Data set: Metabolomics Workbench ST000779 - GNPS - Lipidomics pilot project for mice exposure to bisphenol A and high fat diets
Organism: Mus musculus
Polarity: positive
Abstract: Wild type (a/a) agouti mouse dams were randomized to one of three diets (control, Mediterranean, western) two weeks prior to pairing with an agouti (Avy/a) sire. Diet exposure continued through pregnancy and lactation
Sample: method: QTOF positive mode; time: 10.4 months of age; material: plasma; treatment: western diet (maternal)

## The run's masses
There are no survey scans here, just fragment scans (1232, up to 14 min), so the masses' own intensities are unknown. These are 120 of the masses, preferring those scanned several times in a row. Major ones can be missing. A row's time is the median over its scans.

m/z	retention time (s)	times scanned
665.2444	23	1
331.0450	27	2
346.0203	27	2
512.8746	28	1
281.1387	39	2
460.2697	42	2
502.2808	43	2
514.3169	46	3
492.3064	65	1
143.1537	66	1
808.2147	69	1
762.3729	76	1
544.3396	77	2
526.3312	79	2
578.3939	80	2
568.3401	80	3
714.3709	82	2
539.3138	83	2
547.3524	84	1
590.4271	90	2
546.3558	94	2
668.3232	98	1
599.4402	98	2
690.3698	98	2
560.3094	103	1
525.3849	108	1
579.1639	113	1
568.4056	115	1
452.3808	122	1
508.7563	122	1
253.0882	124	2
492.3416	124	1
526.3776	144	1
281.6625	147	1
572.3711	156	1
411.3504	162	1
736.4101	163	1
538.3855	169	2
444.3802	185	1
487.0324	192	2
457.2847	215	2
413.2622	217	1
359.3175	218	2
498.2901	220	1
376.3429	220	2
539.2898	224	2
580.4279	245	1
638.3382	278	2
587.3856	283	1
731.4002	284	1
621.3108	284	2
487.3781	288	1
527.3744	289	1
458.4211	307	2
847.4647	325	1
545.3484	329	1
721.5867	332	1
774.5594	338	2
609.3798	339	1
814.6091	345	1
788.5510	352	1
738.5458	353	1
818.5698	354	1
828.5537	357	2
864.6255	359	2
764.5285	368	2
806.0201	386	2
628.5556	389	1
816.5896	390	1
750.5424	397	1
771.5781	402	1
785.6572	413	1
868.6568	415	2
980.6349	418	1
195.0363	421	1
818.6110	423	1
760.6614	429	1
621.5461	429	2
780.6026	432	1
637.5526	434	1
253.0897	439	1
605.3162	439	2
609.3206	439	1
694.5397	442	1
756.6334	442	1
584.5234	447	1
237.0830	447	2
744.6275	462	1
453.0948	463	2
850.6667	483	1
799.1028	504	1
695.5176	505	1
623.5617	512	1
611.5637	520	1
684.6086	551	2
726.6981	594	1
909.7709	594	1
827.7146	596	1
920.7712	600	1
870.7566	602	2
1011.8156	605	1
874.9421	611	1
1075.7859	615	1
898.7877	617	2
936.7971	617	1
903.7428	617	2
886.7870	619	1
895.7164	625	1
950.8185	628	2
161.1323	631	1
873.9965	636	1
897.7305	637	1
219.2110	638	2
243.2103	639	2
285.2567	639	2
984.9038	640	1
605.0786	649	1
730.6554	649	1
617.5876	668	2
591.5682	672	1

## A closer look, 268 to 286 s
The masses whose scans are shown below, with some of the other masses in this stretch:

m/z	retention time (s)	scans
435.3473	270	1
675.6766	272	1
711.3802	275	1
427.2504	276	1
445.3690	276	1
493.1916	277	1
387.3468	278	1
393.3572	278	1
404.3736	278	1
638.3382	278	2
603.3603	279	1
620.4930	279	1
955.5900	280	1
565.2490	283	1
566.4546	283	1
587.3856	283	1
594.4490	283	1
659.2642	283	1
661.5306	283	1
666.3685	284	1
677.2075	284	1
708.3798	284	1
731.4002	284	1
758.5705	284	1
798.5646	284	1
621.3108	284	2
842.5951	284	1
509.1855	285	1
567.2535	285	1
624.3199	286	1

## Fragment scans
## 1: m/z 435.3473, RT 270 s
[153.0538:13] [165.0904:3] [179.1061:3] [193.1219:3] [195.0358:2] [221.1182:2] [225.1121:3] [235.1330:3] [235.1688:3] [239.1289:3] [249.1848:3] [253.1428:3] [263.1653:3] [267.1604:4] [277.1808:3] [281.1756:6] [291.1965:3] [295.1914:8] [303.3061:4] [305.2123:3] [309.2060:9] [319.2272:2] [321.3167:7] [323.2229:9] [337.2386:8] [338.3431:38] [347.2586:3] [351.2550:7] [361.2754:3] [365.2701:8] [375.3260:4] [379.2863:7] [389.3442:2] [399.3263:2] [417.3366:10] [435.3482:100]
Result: Best ion formula, uncertain: C27H47O4+.
Peaks:
  435.3482 C27H47O4+ precursor
  417.3366 C27H45O3+
  399.3263 C27H43O2+
  389.3442 C26H45O2+
  379.2863 C23H39O4+
  375.3260 C25H43O2+
  365.2701 C22H37O4+
  361.2754 C23H37O3+
  351.2550 C21H35O4+
  347.2586 C22H35O3+
  337.2386 C20H33O4+
  323.2229 C19H31O4+
  321.3167 C22H41O+
  319.2272 C20H31O3+
  309.2060 C18H29O4+
  305.2123 C19H29O3+
  303.3061 C22H39+
  295.1914 C17H27O4+
  291.1965 C18H27O3+
  281.1756 C16H25O4+
  277.1808 C17H25O3+
  267.1604 C15H23O4+
  263.1653 C16H23O3+
  253.1428 C14H21O4+
  249.1848 C16H25O2+
  239.1289 C13H19O4+
  235.1688 C15H23O2+
  235.1330 C14H19O3+
  225.1121 C12H17O4+
  221.1182 C13H17O3+
  193.1219 C12H17O2+
  179.1061 C11H15O2+
  165.0904 C10H13O2+

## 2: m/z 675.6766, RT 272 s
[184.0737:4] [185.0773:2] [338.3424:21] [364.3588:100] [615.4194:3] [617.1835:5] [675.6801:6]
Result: Best ion formula, uncertain: C44H87N2O2+. A better scan would help confirm this.
Peaks:
  675.6801 C44H87N2O2+ precursor
  364.3588 C24H46NO+
  338.3424 C22H44NO+

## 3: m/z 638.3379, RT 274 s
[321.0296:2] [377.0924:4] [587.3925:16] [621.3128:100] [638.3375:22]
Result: Precursor loses NH3 to 621.3128. Ranked ion formulas (unconfirmed): C29H52NO14+ 0.57. Top candidate: [M+NH4]+ of C29H48O14.

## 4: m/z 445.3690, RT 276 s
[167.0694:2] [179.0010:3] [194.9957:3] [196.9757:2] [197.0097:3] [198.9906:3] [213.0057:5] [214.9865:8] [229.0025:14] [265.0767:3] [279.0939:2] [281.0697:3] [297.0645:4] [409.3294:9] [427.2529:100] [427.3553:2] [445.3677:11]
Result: Best ion formula, uncertain: C29H49O3+. A better scan would help confirm this. Much of the strong signal is not assigned to this ion.

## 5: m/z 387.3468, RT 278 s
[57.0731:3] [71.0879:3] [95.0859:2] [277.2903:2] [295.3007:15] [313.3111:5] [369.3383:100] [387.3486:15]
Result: Ion formula C23H47O4+; adduct and structure open. Class: Glycerolipids.
Peaks:
  387.3486 C23H47O4+ precursor
  369.3383 C23H45O3+
  313.3111 C20H41O2+
  295.3007 C20H39O+

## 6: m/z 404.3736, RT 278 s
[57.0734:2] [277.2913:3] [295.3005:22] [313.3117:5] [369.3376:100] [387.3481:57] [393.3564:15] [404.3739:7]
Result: Tentatively the lipid MG 20:0 (C23H46O4, [M+NH4]+).
Peaks:
  404.3739 C23H50NO4+ precursor
  387.3481 C23H47O4+
  369.3376 C23H45O3+
  313.3117 C20H41O2+
  295.3005 C20H39O+

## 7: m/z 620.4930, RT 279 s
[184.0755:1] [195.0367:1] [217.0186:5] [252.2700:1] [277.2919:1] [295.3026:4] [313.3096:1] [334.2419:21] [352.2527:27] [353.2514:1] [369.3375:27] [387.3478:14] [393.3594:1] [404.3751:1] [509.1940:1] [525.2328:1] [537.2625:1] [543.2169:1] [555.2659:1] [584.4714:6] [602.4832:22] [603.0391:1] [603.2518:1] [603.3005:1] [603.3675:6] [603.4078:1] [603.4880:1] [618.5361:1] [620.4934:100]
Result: Best ion formula, uncertain: C34H70NO6S+. Class: Fatty Acyls.
Ranked candidates for C34H69NO6S [M+H]+:
  Sulfobacin A, CC(C)CCCCCCCCCCCC(O)CC(=O)NC(CS(=O)(=O)O)C(O)CCCCCCCCCCCC(C)C 32%
  CCCCCCCCCCCCCCCC(O)C(=O)NC(CS(=O)(=O)O)C(O)CCCCCCCCCCCCCC 10%
  other 58%
Peaks:
  620.4934 C34H70NO6S+ precursor
  602.4832 C34H68NO5S+
  584.4714 C34H66NO4S+
  404.3751 C23H50NO4+
  387.3478 C23H47O4+
  369.3375 C23H45O3+
  352.2527 C17H38NO4S+
  334.2419 C17H36NO3S+
  313.3096 C20H41O2+
  295.3026 C20H39O+
  252.2700 C17H34N+

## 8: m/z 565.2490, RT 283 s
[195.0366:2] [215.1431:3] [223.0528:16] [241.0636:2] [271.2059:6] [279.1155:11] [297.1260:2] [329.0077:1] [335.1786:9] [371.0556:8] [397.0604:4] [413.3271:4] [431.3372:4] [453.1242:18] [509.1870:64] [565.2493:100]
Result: Best ion formula, uncertain: C29H43O7P2+.
Peaks:
  565.2493 C29H43O7P2+ precursor
  509.1870 C25H35O7P2+
  453.1242 C21H27O7P2+
  397.0604 C17H19O7P2+
  279.1155 C15H20O3P+
  271.2059 C19H27O+
  223.0528 C11H12O3P+
  215.1431 C15H19O+

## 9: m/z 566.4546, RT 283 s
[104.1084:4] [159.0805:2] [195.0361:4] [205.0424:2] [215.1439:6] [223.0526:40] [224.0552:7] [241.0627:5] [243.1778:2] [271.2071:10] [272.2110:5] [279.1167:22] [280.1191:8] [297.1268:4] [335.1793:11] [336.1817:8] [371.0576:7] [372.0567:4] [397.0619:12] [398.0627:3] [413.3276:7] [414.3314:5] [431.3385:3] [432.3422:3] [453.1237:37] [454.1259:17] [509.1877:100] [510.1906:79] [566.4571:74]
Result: Best ion formula, uncertain: C30H65NO6P+.

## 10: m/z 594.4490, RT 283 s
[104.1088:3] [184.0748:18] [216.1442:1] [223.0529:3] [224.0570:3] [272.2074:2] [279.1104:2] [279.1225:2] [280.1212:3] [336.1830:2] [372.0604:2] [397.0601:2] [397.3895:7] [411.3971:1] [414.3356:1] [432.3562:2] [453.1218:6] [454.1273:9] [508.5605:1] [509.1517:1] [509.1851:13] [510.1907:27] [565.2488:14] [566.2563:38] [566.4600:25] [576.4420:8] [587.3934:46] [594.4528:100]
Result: lysophosphatidylcholine; LPC 23:0; C31H64NO7P; [M+H]+.
Peaks:
  594.4528 C31H65NO7P+ precursor
  576.4420 C31H63NO6P+
  566.4600 C30H65NO6P+
  223.0529 C11H12O3P+
  184.0748 C5H15NO4P+

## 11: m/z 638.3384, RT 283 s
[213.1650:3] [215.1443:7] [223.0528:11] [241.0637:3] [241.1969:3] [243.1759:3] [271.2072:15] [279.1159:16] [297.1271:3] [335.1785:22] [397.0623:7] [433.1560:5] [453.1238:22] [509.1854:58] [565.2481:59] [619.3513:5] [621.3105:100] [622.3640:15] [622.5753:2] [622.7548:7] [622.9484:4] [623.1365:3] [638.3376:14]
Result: Best ion formula, uncertain: C33H54NO7P2+.
Ranked candidates for C33H50O7P2 [M+NH4]+:
  CC(C)(C)c1ccc(OP2OCC3(CO2)COP(=O)(Oc2ccc(C(C)(C)C)cc2C(C)(C)C)OC3)c(C(C)(C)C)c1 39%
  other 61%
Peaks:
  638.3376 C33H54NO7P2+ precursor
  621.3105 C33H51O7P2+
  565.2481 C29H43O7P2+
  509.1854 C25H35O7P2+
  453.1238 C21H27O7P2+
  433.1560 C19H31O7P2+
  397.0623 C17H19O7P2+
  271.2072 C19H27O+
  223.0528 C11H12O3P+
  215.1443 C15H19O+

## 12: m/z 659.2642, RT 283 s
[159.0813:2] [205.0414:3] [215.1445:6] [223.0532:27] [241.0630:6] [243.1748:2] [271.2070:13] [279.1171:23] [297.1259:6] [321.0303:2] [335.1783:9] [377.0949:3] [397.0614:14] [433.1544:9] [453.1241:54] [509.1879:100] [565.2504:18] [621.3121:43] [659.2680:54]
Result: Best ion formula, uncertain: C33H50KO7P2+.

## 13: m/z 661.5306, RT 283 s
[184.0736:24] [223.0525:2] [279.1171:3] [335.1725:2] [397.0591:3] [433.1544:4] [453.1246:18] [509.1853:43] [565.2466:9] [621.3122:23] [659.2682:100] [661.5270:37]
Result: Ion formula C36H74N2O6P+; adduct and structure open. Much of the strong signal is not assigned to this ion.

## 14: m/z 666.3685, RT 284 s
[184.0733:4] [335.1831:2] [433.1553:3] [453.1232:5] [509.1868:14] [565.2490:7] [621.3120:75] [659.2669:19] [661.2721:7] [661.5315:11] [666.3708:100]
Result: Precursor loses C2H7N to 621.3120. Ranked ion formulas (unconfirmed): C31H56NO14+ 0.13.

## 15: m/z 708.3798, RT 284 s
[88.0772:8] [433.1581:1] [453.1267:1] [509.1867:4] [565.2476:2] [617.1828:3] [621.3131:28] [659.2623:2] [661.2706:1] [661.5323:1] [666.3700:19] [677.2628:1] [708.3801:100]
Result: Precursor loses C2H2O to 666.3700. Ranked ion formulas (unconfirmed): C33H58NO15+ 0.19.

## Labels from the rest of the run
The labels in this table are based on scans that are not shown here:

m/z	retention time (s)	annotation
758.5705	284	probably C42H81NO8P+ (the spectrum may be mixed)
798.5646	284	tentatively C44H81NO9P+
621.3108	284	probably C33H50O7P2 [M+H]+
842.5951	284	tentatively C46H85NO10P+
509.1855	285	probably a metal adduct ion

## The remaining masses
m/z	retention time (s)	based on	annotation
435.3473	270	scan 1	tentatively C27H47O4+
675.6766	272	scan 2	tentatively C44H87N2O2+
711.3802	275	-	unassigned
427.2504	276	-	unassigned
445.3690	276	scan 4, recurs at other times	tentatively C29H49O3+ (the spectrum may be mixed) (perhaps background, or a peak's tail)
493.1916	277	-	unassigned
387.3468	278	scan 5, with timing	probably [M+H]+ of the molecule that gives 404.3736 (tentatively MG 20:0)
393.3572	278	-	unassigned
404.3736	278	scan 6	tentatively MG 20:0, C23H46O4 [M+NH4]+
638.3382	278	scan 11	tentatively C33H54NO7P2+
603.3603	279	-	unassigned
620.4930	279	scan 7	tentatively C34H70NO6S+
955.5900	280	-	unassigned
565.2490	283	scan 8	tentatively C29H43O7P2+
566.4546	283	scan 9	tentatively C30H65NO6P+
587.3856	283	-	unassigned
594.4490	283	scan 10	LPC 23:0, C31H64NO7P [M+H]+
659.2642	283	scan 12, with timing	probably [M+K]+ of the molecule that gives 621.3108 (C33H50O7P2)
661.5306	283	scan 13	probably C36H74N2O6P+ (the spectrum may be mixed)
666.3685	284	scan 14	unassigned
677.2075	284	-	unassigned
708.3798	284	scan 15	unassigned
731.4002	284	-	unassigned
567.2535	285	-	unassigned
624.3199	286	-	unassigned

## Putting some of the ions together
- At 278 s, 2 masses probably come from one molecule, tentatively MG 20:0 (C23H46O4): 404.3736 [M+NH4]+ and 387.3468 [M+H]+.
- At 284 s, 2 masses probably come from one molecule, C33H50O7P2: 621.3108 [M+H]+ and 659.2642 [M+K]+.